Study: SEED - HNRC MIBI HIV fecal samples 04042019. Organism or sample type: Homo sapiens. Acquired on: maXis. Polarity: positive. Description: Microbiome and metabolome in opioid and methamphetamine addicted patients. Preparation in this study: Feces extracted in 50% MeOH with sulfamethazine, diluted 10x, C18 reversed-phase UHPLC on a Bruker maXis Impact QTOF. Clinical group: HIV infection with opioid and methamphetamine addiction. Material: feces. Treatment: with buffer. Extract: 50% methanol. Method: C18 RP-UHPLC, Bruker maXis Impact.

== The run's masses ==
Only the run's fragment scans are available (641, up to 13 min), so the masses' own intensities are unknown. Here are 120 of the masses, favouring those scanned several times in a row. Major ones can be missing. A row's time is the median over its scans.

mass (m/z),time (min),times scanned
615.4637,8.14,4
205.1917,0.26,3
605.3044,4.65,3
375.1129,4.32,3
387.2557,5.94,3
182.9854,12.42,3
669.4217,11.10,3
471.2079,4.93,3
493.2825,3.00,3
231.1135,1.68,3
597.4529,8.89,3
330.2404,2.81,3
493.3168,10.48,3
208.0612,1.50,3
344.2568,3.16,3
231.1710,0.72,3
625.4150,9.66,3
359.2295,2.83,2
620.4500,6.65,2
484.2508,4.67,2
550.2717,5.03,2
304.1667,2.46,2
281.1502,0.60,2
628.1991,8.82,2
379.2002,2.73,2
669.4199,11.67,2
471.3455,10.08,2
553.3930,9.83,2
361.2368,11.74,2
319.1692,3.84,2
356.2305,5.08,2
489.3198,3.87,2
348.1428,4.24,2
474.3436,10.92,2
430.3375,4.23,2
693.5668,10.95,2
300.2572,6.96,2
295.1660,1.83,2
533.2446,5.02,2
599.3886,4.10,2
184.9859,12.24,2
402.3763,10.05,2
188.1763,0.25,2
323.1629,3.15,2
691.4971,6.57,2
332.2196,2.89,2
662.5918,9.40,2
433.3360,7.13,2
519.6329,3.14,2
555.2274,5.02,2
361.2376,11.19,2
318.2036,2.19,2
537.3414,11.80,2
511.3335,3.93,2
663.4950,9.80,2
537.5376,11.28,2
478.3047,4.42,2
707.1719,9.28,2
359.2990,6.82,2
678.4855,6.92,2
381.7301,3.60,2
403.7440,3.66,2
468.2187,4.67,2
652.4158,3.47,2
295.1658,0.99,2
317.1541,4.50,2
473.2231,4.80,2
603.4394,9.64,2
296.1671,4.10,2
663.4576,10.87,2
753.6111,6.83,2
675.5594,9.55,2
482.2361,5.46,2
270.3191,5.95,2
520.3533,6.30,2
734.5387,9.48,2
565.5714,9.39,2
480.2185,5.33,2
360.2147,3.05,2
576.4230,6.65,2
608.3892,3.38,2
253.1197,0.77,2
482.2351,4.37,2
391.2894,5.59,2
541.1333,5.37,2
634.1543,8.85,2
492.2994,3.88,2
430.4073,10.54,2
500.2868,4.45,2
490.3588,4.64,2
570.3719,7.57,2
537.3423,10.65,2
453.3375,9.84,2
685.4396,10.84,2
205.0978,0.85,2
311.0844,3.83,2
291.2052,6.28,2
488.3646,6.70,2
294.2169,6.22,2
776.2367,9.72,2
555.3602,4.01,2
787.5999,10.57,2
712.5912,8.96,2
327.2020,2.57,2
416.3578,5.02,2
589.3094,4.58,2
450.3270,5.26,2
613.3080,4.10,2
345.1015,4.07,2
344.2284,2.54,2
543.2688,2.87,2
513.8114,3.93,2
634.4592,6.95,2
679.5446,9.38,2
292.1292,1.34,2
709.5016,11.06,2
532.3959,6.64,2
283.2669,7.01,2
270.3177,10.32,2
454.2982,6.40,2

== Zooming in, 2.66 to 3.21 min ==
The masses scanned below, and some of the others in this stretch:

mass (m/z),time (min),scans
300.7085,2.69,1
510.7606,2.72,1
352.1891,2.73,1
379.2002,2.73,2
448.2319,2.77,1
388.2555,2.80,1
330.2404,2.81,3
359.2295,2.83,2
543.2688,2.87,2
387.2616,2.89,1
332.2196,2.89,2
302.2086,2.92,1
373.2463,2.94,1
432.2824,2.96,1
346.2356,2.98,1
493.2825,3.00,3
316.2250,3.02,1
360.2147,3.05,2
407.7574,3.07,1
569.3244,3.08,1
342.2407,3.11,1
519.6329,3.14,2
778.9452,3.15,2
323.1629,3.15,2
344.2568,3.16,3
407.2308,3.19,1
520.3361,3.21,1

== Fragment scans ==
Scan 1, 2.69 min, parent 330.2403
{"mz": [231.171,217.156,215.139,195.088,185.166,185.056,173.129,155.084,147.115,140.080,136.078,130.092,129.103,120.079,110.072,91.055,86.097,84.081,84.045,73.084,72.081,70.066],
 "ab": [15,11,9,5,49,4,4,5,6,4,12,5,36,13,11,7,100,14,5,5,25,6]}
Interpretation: C16H32N3O4+; most likely C16H31N3O4 as [M+H]+. No structure assigned.
Fragment ions: 231.171 C11H23N2O3+ (C5H9NO lost) | 217.156 C10H21N2O3+ | 215.139 C10H19N2O3+ | 185.166 C10H21N2O+ | 173.129 C8H17N2O2+ | 147.115 C6H15N2O2+ | 129.103 C6H13N2O+ | 110.072 C5H8N3+ | 91.055 C7H7+ | 86.097 C5H12N+ | 84.081 C5H10N+ | 84.045 C4H6NO+ | 72.081 C4H10N+ | 70.066 C4H8N+
Candidates for C16H31N3O4 [M+H]+, with the chance of each: Leu-Val-Val, CC(C)CC(N)C(=O)NC(C(=O)NC(C(=O)O)C(C)C)C(C)C: 0.11 | Ile-Val-Val, CCC(C)C(N)C(=O)NC(C(=O)NC(C(=O)O)C(C)C)C(C)C: 0.05 | Val-Ile-Val, CCC(C)C(NC(=O)C(N)C(C)C)C(=O)NC(C(=O)O)C(C)C: 0.05 | Val-Leu-Val, CC(C)CC(NC(=O)C(N)C(C)C)C(=O)NC(C(=O)O)C(C)C: 0.03 | none of these: 0.76

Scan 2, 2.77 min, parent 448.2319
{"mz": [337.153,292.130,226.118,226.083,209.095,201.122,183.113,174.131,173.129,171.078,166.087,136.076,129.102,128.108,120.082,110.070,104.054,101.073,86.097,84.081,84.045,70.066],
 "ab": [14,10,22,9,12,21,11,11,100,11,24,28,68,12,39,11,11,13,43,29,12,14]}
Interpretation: Low-mass fragments fit 120.082 C8H10N+, 86.097 C5H12N+, 84.081 C5H10N+, 84.045 C4H6NO+, 70.066 C4H8N+. Often a marker: 120.082 (phenylalanine immonium), 86.097 (leucine or isoleucine immonium), 84.081 (lysine or pipecolate immonium); isomers are possible.

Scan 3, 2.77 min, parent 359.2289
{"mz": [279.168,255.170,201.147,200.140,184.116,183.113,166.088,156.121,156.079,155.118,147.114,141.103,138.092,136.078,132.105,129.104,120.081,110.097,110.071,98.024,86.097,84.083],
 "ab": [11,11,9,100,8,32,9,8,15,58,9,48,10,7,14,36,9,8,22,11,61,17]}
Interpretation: C16H31N4O5+; most likely C16H30N4O5 as [M+H]+. No structure assigned.
Fragment ions: 279.168 C10H23N4O5+ (C6H8 lost) | 255.170 C13H23N2O3+ | 200.140 C9H18N3O2+ | 183.113 C9H15N2O2+ | 166.088 C9H12NO2+ | 155.118 C8H15N2O+ | 147.114 C6H15N2O2+ | 141.103 C7H13N2O+ | 138.092 C8H12NO+ | 136.078 C8H10NO+ | 129.104 C6H13N2O+ | 120.081 C8H10N+ | 110.097 C7H12N+ | 110.071 C5H8N3+ | 98.024 C4H4NO2+ | 86.097 C5H12N+ | 84.083 C5H10N+

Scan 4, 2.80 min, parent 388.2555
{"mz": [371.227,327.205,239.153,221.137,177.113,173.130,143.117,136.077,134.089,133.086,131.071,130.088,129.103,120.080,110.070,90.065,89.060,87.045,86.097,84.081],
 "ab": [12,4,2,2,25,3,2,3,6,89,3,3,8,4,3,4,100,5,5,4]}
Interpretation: [M+NH4]+ of C16H34O9: Octaethylene glycol, OCCOCCOCCOCCOCCOCCOCCOCCO.
Fragment ions: 371.227 C16H35O9+ (NH3 lost) | 177.113 C8H17O4+ | 133.086 C6H13O3+ | 89.060 C4H9O2+ | 87.045 C4H7O2+
Candidates for C16H34O9 [M+NH4]+, with the chance of each: Octaethylene glycol, OCCOCCOCCOCCOCCOCCOCCOCCO: 0.92 | none of these: 0.08

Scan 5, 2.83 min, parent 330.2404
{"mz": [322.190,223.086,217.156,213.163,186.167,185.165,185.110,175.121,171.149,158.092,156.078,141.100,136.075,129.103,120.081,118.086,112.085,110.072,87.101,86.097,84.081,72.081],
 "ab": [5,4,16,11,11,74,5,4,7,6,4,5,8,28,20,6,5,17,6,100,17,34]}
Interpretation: C16H32N3O4+; most likely C16H31N3O4 as [M+H]+. No structure assigned.
Fragment ions: 217.156 C10H21N2O3+ | 185.165 C10H21N2O+ | 171.149 C9H19N2O+ | 158.092 C6H12N3O2+ | 156.078 C6H10N3O2+ | 129.103 C6H13N2O+ | 120.081 C8H10N+ | 118.086 C5H12NO2+ | 110.072 C5H8N3+ | 86.097 C5H12N+ | 84.081 C5H10N+ | 72.081 C4H10N+
Candidates for C16H31N3O4 [M+H]+, with the chance of each: Leu-Val-Val, CC(C)CC(N)C(=O)NC(C(=O)NC(C(=O)O)C(C)C)C(C)C: 0.11 | Ile-Val-Val, CCC(C)C(N)C(=O)NC(C(=O)NC(C(=O)O)C(C)C)C(C)C: 0.05 | Val-Ile-Val, CCC(C)C(NC(=O)C(N)C(C)C)C(=O)NC(C(=O)O)C(C)C: 0.05 | Val-Leu-Val, CC(C)CC(NC(=O)C(N)C(C)C)C(=O)NC(C(=O)O)C(C)C: 0.03 | none of these: 0.76

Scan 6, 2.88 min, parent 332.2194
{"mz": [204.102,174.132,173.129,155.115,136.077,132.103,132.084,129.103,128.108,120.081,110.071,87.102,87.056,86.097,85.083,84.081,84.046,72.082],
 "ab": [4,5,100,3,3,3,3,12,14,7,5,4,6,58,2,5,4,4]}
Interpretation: C15H30N3O5+; most likely C15H29N3O5 as [M+H]+. No structure assigned.
Fragment ions: 173.129 C8H17N2O2+ | 129.103 C6H13N2O+ | 128.108 C7H14NO+ | 120.081 C8H10N+ | 110.071 C5H8N3+ | 87.056 C3H7N2O+ | 86.097 C5H12N+ | 84.081 C5H10N+
Candidates for C15H29N3O5 [M+H]+, with the chance of each: Ser-Ile-Ile, CCC(C)C(NC(=O)C(NC(=O)C(N)CO)C(C)CC)C(=O)O: 0.16 | Ser-Ile-Leu, CCC(C)C(NC(=O)C(N)CO)C(=O)NC(CC(C)C)C(=O)O: 0.10 | Ser-Leu-Leu, CC(C)CC(NC(=O)C(CC(C)C)NC(=O)C(N)CO)C(=O)O: 0.04 | Ser-Leu-Ile, CCC(C)C(NC(=O)C(CC(C)C)NC(=O)C(N)CO)C(=O)O: 0.04 | none of these: 0.66

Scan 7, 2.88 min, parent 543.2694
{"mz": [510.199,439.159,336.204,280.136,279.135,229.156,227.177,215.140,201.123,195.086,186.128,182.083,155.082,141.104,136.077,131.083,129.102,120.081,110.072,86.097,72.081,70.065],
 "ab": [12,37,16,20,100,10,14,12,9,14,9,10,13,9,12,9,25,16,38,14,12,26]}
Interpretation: Low-mass fragments fit 141.104 C7H13N2O+, 120.081 C8H10N+, 86.097 C5H12N+, 72.081 C4H10N+, 70.065 C4H8N+. Often a marker: 120.081 (phenylalanine immonium), 70.065 (proline immonium); isomers are possible.

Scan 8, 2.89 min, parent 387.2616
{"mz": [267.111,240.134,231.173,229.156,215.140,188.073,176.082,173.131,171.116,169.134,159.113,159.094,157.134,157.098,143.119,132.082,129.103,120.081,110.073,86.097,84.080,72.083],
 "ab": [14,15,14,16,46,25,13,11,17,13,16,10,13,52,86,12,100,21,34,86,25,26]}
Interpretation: Low-mass fragments fit 132.082 C9H10N+, 86.097 C5H12N+, 84.080 C5H10N+. Often a marker: 86.097 (leucine or isoleucine immonium), 84.080 (lysine or pipecolate immonium); isomers are possible.

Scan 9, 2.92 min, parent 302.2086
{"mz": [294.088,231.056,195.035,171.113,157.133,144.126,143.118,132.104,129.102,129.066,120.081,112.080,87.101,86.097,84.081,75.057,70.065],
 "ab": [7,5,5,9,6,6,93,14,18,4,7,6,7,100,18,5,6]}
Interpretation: C14H28N3O4+; most likely C14H27N3O4 as [M+H]+. No structure assigned.
Fragment ions: 171.113 C8H15N2O2+ | 157.133 C8H17N2O+ | 143.118 C7H15N2O+ | 129.102 C6H13N2O+ | 129.066 C5H9N2O2+ | 120.081 C8H10N+ | 86.097 C5H12N+ | 84.081 C5H10N+ | 70.065 C4H8N+
Candidates for C14H27N3O4 [M+H]+, with the chance of each: Gly-Ile-Ile, CCC(C)C(NC(=O)C(NC(=O)CN)C(C)CC)C(=O)O: 0.17 | Gly-Leu-Ile, CCC(C)C(NC(=O)C(CC(C)C)NC(=O)CN)C(=O)O: 0.05 | Gly-Ile-Leu, CCC(C)C(NC(=O)CN)C(=O)NC(CC(C)C)C(=O)O: 0.04 | none of these: 0.74

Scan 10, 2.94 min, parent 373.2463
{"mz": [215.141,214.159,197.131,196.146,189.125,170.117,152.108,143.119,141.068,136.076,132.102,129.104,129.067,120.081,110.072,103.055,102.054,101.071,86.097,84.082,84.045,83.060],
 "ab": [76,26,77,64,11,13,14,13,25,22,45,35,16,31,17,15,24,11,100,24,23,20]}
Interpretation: C17H33N4O5+; most likely C17H32N4O5 as [M+H]+. No structure assigned.
Fragment ions: 215.141 C10H19N2O3+ | 214.159 C15H20N+ | 196.146 C10H18N3O+ | 189.125 C8H17N2O3+ | 170.117 C9H16NO2+ | 152.108 C9H14NO+ | 143.119 C7H15N2O+ | 141.068 C6H9N2O2+ | 136.076 C8H10NO+ | 132.102 C6H14NO2+ | 129.104 C6H13N2O+ | 129.067 C5H9N2O2+ | 120.081 C8H10N+ | 110.072 C5H8N3+ | 103.055 C8H7+ | 101.071 C4H9N2O+ | 86.097 C5H12N+ | 84.082 C5H10N+ | 84.045 C4H6NO+ | 83.060 C4H7N2+

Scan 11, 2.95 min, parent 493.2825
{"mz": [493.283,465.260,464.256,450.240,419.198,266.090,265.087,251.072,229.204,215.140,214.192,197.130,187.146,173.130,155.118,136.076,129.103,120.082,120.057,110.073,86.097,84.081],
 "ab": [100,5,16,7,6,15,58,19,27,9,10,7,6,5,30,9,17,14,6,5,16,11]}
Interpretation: C28H37N4O4+; most likely C28H36N4O4 as [M+H]+. No structure assigned.
Fragment ions: 493.283 C28H37N4O4+ precursor | 464.256 C27H34N3O4+ (CH3N lost) | 450.240 C26H32N3O4+ (C2H5N lost) | 419.198 C25H27N2O4+ (C3H10N2 lost) | 265.087 C17H13O3+ | 251.072 C16H11O3+ | 215.140 C10H19N2O3+ | 214.192 C11H24N3O+ | 197.130 C10H17N2O2+ | 187.146 C9H19N2O2+ | 173.130 C8H17N2O2+ | 155.118 C8H15N2O+ | 136.076 C8H10NO+ | 129.103 C6H13N2O+ | 120.082 C8H10N+ | 120.057 C6H6N3+ | 86.097 C5H12N+ | 84.081 C5H10N+
Candidates for C28H36N4O4 [M+H]+, with the chance of each: O=C1C2c3cc(ccc3OC2c2ccc(O)cc2)C2CC(O)=NCCCN1CCCCNCCCN2: 0.27 | O=C1CC2NCCCNCCCCN(CCCN1)C(=O)C=Cc1ccc(O)c(c1)Oc1ccc2cc1: 0.15 | O=C1CC2NCCCNCCCCN(CCCN1)C(=O)C1c3c(cccc32)OC1c1ccc(O)cc1: 0.14 | none of these: 0.44

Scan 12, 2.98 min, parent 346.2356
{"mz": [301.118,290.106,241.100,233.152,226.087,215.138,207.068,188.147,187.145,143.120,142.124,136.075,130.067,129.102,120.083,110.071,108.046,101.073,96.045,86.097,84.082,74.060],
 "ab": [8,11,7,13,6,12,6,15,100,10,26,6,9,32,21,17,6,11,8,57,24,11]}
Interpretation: C16H32N3O5+; most likely C16H31N3O5 as [M+H]+. No structure assigned. Likely class: Polypeptides. A better scan would help confirm this.
Fragment ions: 233.152 C10H21N2O4+ | 187.145 C9H19N2O2+ | 142.124 C8H16NO+ | 129.102 C6H13N2O+ | 110.071 C5H8N3+ | 108.046 C6H6NO+ | 96.045 C5H6NO+ | 86.097 C5H12N+ | 84.082 C5H10N+ | 74.060 C3H8NO+
Candidates for C16H31N3O5 [M+H]+, with the chance of each: Thr-Ile-Leu, CCC(C)C(NC(=O)C(N)C(C)O)C(=O)NC(CC(C)C)C(=O)O: 0.08 | Thr-Ile-Ile, CCC(C)C(NC(=O)C(NC(=O)C(N)C(C)O)C(C)CC)C(=O)O: 0.06 | Thr-Leu-Ile, CCC(C)C(NC(=O)C(CC(C)C)NC(=O)C(N)C(C)O)C(=O)O: 0.04 | Thr-Leu-Leu, CC(C)CC(NC(=O)C(CC(C)C)NC(=O)C(N)C(C)O)C(=O)O: 0.04 | none of these: 0.78

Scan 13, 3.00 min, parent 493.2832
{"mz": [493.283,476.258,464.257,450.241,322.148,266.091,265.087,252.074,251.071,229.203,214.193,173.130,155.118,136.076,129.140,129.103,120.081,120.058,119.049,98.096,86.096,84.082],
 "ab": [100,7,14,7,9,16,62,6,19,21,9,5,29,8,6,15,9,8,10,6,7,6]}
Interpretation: C28H37N4O4+; most likely C28H36N4O4 as [M+H]+. No structure assigned.
Fragment ions: 493.283 C28H37N4O4+ precursor | 476.258 C28H34N3O4+ (NH3 lost) | 464.257 C27H34N3O4+ (CH3N lost) | 450.241 C26H32N3O4+ (C2H5N lost) | 322.148 C20H20NO3+ | 265.087 C17H13O3+ | 251.071 C16H11O3+ | 229.203 C11H25N4O+ | 214.193 C11H24N3O+ | 173.130 C8H17N2O2+ | 155.118 C8H15N2O+ | 136.076 C8H10NO+ | 129.140 C7H17N2+ | 129.103 C6H13N2O+ | 120.081 C8H10N+ | 119.049 C8H7O+ | 98.096 C6H12N+ | 86.096 C5H12N+ | 84.082 C5H10N+
Candidates for C28H36N4O4 [M+H]+, with the chance of each: O=C1C2c3cc(ccc3OC2c2ccc(O)cc2)C2CC(O)=NCCCN1CCCCNCCCN2: 0.27 | O=C1CC2NCCCNCCCCN(CCCN1)C(=O)C=Cc1ccc(O)c(c1)Oc1ccc2cc1: 0.15 | O=C1CC2NCCCNCCCCN(CCCN1)C(=O)C1c3c(cccc32)OC1c1ccc(O)cc1: 0.14 | none of these: 0.44

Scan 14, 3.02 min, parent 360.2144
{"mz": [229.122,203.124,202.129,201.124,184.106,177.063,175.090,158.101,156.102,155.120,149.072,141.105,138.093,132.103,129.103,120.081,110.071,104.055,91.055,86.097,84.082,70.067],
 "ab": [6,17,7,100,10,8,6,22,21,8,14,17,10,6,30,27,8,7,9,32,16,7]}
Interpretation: C16H30N3O6+; most likely C16H29N3O6 as [M+H]+. No structure assigned.
Fragment ions: 201.124 C9H17N2O3+ | 156.102 C8H14NO2+ | 155.120 C8H15N2O+ | 149.072 C8H9N2O+ | 138.093 C8H12NO+ | 132.103 C6H14NO2+ | 129.103 C6H13N2O+ | 120.081 C8H10N+ | 110.071 C5H8N3+ | 91.055 C7H7+ | 86.097 C5H12N+ | 84.082 C5H10N+ | 70.067 C4H8N+

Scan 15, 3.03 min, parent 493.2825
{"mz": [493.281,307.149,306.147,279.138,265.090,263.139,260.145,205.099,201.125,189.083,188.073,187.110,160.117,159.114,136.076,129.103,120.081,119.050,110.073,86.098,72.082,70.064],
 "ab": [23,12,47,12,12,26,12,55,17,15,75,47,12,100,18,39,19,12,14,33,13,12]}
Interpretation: Tentatively O=C1C2c3cc(ccc3OC2c2ccc(O)cc2)C2CC(O)=NCCCN1CCCCNCCCN2 or a related isomer (C28H36N4O4, [M+H]+). A better scan would help confirm this.
Fragment ions: 493.281 C28H37N4O4+ precursor | 306.147 C15H20N3O4+ | 263.139 C14H19N2O3+ | 260.145 C19H18N+ | 205.099 C11H13N2O2+ | 201.125 C9H17N2O3+ | 188.073 C11H10NO2+ | 187.110 C8H15N2O3+ | 159.114 C7H15N2O2+ | 136.076 C8H10NO+ | 129.103 C6H13N2O+ | 120.081 C8H10N+ | 119.050 C8H7O+ | 86.098 C5H12N+ | 72.082 C4H10N+ | 70.064 C4H8N+
Candidates for C28H36N4O4 [M+H]+, with the chance of each: O=C1C2c3cc(ccc3OC2c2ccc(O)cc2)C2CC(O)=NCCCN1CCCCNCCCN2: 0.28 | O=C1CC2NCCCNCCCCN(CCCN1)C(=O)C=Cc1ccc(O)c(c1)Oc1ccc2cc1: 0.10 | O=C1CC2NCCCNCCCCN(CCCN1)C(=O)C1c3c(cccc32)OC1c1ccc(O)cc1: 0.09 | O=C1CC2NCCCCNCCCN(CCCN1)C(=O)C1c3cc2ccc3OC1c1ccc(O)cc1: 0.05 | none of these: 0.48

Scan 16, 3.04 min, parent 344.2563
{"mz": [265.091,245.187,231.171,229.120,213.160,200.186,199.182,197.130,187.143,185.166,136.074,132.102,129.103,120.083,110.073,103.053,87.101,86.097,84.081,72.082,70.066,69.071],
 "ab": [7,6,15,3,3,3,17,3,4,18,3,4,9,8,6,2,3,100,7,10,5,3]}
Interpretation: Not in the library, but it fragments like H-Leu-Ile-OH (CCC(C)C(NC(=O)C(N)CC(C)C)C(=O)O) offset by +99.0684 = +C5H9NO. 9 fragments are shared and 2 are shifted. Formula C17H33N3O4, [M+H]+. The scaffold is a hypothesis.
Fragment ions: 245.187 C12H25N2O3+ (C5H9NO lost) | 231.171 C11H23N2O3+ | 199.182 C11H23N2O+ | 185.166 C10H21N2O+ | 132.102 C6H14NO2+ | 129.103 C6H13N2O+ | 86.097 C5H12N+ | 84.081 C5H10N+ | 72.082 C4H10N+ | 70.066 C4H8N+ | 69.071 C5H9+

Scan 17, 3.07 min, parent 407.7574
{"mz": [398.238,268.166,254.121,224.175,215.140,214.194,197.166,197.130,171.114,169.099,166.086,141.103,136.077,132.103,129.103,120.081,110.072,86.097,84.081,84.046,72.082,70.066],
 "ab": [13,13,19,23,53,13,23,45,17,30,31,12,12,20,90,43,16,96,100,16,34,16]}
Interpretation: Low-mass fragments fit 136.077 C8H10NO+, 120.081 C8H10N+, 86.097 C5H12N+, 84.081 C5H10N+, 84.046 C4H6NO+, 72.082 C4H10N+, 70.066 C4H8N+. Often a marker: 120.081 (phenylalanine immonium), 86.097 (leucine or isoleucine immonium), 84.081 (lysine or pipecolate immonium); isomers are possible.

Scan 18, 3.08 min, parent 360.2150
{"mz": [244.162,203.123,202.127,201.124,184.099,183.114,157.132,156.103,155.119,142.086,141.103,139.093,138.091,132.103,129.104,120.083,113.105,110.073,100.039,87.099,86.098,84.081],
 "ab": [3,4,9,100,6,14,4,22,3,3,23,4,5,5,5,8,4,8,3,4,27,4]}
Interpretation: C16H30N3O6+; most likely C16H29N3O6 as [M+H]+. No structure assigned. A better scan would help confirm this.
Fragment ions: 201.124 C9H17N2O3+ | 184.099 C9H14NO3+ | 183.114 C9H15N2O2+ | 156.103 C8H14NO2+ | 141.103 C7H13N2O+ | 138.091 C8H12NO+ | 132.103 C6H14NO2+ | 129.104 C6H13N2O+ | 86.098 C5H12N+
Candidates for C16H29N3O6 [M+H]+, with the chance of each: Asp-Ile-Ile, CCC(C)C(NC(=O)C(NC(=O)C(N)CC(=O)O)C(C)CC)C(=O)O: 0.10 | Asp-Leu-Ile, CCC(C)C(NC(=O)C(CC(C)C)NC(=O)C(N)CC(=O)O)C(=O)O: 0.07 | Asp-Leu-Leu, CC(C)CC(NC(=O)C(CC(C)C)NC(=O)C(N)CC(=O)O)C(=O)O: 0.07 | Asp-Ile-Leu, CCC(C)C(NC(=O)C(N)CC(=O)O)C(=O)NC(CC(C)C)C(=O)O: 0.07 | none of these: 0.69

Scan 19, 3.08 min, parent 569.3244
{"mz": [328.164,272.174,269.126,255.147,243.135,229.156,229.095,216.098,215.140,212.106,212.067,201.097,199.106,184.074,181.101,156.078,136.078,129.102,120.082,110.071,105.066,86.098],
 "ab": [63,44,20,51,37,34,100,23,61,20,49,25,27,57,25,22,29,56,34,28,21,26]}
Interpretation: Low-mass fragments fit 120.082 C8H10N+, 86.098 C5H12N+. Often a marker: 120.082 (phenylalanine immonium); isomers are possible.

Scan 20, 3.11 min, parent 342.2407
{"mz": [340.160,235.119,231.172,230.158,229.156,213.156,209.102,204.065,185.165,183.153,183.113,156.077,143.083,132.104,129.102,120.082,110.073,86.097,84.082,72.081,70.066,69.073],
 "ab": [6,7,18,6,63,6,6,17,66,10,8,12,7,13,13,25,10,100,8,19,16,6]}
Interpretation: C17H32N3O4+; most likely C17H31N3O4 as [M+H]+. No structure assigned.
Fragment ions: 231.172 C11H23N2O3+ | 229.156 C11H21N2O3+ | 185.165 C10H21N2O+ | 183.113 C9H15N2O2+ | 156.077 C6H10N3O2+ | 143.083 C6H11N2O2+ | 132.104 C6H14NO2+ | 129.102 C6H13N2O+ | 120.082 C8H10N+ | 110.073 C5H8N3+ | 86.097 C5H12N+ | 84.082 C5H10N+ | 72.081 C4H10N+ | 70.066 C4H8N+

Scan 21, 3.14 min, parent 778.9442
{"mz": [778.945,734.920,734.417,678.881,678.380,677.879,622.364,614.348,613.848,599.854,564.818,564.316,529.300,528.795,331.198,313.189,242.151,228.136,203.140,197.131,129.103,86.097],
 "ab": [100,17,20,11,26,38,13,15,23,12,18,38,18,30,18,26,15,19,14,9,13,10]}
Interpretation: Low-mass fragments fit 86.097 C5H12N+. Often a marker: 86.097 (leucine or isoleucine immonium); isomers are possible.

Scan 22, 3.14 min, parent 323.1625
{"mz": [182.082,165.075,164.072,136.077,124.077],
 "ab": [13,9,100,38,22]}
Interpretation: Tentative composition C16H23N2O5+.
Fragment ions: 182.082 C9H12NO3+ | 164.072 C9H10NO2+ | 136.077 C8H10NO+ | 124.077 C7H10NO+

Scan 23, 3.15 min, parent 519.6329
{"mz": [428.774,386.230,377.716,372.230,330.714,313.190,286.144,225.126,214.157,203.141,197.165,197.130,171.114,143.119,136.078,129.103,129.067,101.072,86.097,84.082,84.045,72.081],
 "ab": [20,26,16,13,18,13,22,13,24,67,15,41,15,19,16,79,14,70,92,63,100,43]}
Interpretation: Low-mass fragments fit 101.072 C4H9N2O+, 86.097 C5H12N+, 84.082 C5H10N+, 84.045 C4H6NO+, 72.081 C4H10N+. Often a marker: 86.097 (leucine or isoleucine immonium), 84.082 (lysine or pipecolate immonium), 84.045 (glutamate or glutamine fragment); isomers are possible.

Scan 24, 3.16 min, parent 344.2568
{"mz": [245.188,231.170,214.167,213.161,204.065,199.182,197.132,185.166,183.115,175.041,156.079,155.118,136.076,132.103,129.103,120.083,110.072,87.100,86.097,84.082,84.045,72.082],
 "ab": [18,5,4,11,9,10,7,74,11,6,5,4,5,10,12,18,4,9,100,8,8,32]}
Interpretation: C17H34N3O4+; most likely C17H33N3O4 as [M+H]+. No structure assigned.
Fragment ions: 245.188 C12H25N2O3+ (C5H9NO lost) | 231.170 C11H23N2O3+ | 213.161 C11H21N2O2+ | 199.182 C11H23N2O+ | 197.132 C15H17+ | 185.166 C10H21N2O+ | 183.115 C9H15N2O2+ | 175.041 C10H7O3+ | 155.118 C8H15N2O+ | 136.076 C8H10NO+ | 132.103 C6H14NO2+ | 129.103 C6H13N2O+ | 86.097 C5H12N+ | 84.082 C5H10N+ | 84.045 C4H6NO+ | 72.082 C4H10N+
Candidates for C17H33N3O4 [M+H]+, with the chance of each: Val-Ile-Ile, CCC(C)C(NC(=O)C(NC(=O)C(N)C(C)C)C(C)CC)C(=O)O: 0.06 | Val-Ile-Leu, CCC(C)C(NC(=O)C(N)C(C)C)C(=O)NC(CC(C)C)C(=O)O: 0.04 | Val-Leu-Ile, CCC(C)C(NC(=O)C(CC(C)C)NC(=O)C(N)C(C)C)C(=O)O: 0.03 | none of these: 0.87

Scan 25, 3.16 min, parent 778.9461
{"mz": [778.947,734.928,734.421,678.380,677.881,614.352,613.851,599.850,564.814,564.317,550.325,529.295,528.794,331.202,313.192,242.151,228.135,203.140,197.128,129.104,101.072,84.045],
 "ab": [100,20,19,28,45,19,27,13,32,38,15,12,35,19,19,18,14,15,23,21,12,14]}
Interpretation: Low-mass fragments fit 129.104 C6H13N2O+, 101.072 C4H9N2O+, 84.045 C4H6NO+. Often a marker: 84.045 (glutamate or glutamine fragment); isomers are possible.

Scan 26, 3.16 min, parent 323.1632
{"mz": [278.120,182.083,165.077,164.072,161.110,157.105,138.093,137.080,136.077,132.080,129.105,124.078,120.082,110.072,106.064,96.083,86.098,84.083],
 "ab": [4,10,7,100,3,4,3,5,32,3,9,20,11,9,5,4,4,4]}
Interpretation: The ion is C16H23N2O5+.
Fragment ions: 182.083 C9H12NO3+ | 164.072 C9H10NO2+ | 136.077 C8H10NO+ | 120.082 C8H10N+ | 86.098 C5H12N+

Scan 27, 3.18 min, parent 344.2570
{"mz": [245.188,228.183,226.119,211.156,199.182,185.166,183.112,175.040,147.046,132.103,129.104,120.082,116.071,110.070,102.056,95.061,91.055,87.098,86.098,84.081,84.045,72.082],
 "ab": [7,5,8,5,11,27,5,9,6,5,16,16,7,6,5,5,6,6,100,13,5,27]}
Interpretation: Tentative composition C17H34N3O4+.
Fragment ions: 245.188 C12H25N2O3+ (C5H9NO lost) | 199.182 C11H23N2O+ | 185.166 C10H21N2O+ | 183.112 C9H15N2O2+ | 175.040 C10H7O3+ | 147.046 C9H7O2+ | 132.103 C6H14NO2+ | 129.104 C6H13N2O+ | 120.082 C8H10N+ | 116.071 C5H10NO2+ | 102.056 C4H8NO2+ | 95.061 C5H7N2+ | 91.055 C7H7+ | 86.098 C5H12N+ | 84.081 C5H10N+ | 84.045 C4H6NO+ | 72.082 C4H10N+
Candidates for C17H33N3O4 [M+H]+, with the chance of each: Leu-Val-Ile, CCC(C)C(NC(=O)C(NC(=O)C(N)CC(C)C)C(C)C)C(=O)O: 0.06 | CCCC(N)C(=O)NC(C(=O)NC(C(=O)O)C(C)CC)C(C)CC (in silico): 0.04 | none of these: 0.90

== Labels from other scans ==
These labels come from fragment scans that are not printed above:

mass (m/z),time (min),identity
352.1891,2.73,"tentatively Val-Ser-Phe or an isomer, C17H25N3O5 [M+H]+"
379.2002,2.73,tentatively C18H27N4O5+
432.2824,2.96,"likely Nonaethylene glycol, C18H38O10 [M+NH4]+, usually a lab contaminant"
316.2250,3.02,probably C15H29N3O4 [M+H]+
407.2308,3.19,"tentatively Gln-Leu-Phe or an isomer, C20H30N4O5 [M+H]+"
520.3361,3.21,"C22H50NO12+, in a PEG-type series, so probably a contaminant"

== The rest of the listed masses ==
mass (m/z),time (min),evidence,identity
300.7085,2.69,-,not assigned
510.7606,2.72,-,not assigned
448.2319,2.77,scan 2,not assigned
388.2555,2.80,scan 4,"Octaethylene glycol, C16H34O9 [M+NH4]+, usually a lab contaminant"
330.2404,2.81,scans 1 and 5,probably C16H31N3O4 [M+H]+
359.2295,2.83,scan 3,probably C16H30N4O5 [M+H]+
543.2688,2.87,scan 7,not assigned
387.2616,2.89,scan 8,not assigned
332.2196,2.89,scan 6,probably C15H29N3O5 [M+H]+
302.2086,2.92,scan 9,probably C14H27N3O4 [M+H]+
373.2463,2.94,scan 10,probably C17H32N4O5 [M+H]+
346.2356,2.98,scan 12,probably C16H31N3O5 [M+H]+
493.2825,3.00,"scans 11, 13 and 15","tentatively O=C1C2c3cc(ccc3OC2c2ccc(O)cc2)C2CC(O)=NCCCN1CCCCNCCCN2 or an isomer, C28H36N4O4 [M+H]+"
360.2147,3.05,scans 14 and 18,probably C16H29N3O6 [M+H]+
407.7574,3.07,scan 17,not assigned
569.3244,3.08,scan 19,not assigned
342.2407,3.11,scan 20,probably C17H31N3O4 [M+H]+
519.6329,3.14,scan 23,not assigned
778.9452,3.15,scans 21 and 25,not assigned
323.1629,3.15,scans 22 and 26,tentatively C16H23N2O5+
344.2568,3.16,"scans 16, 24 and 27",probably C17H33N3O4 [M+H]+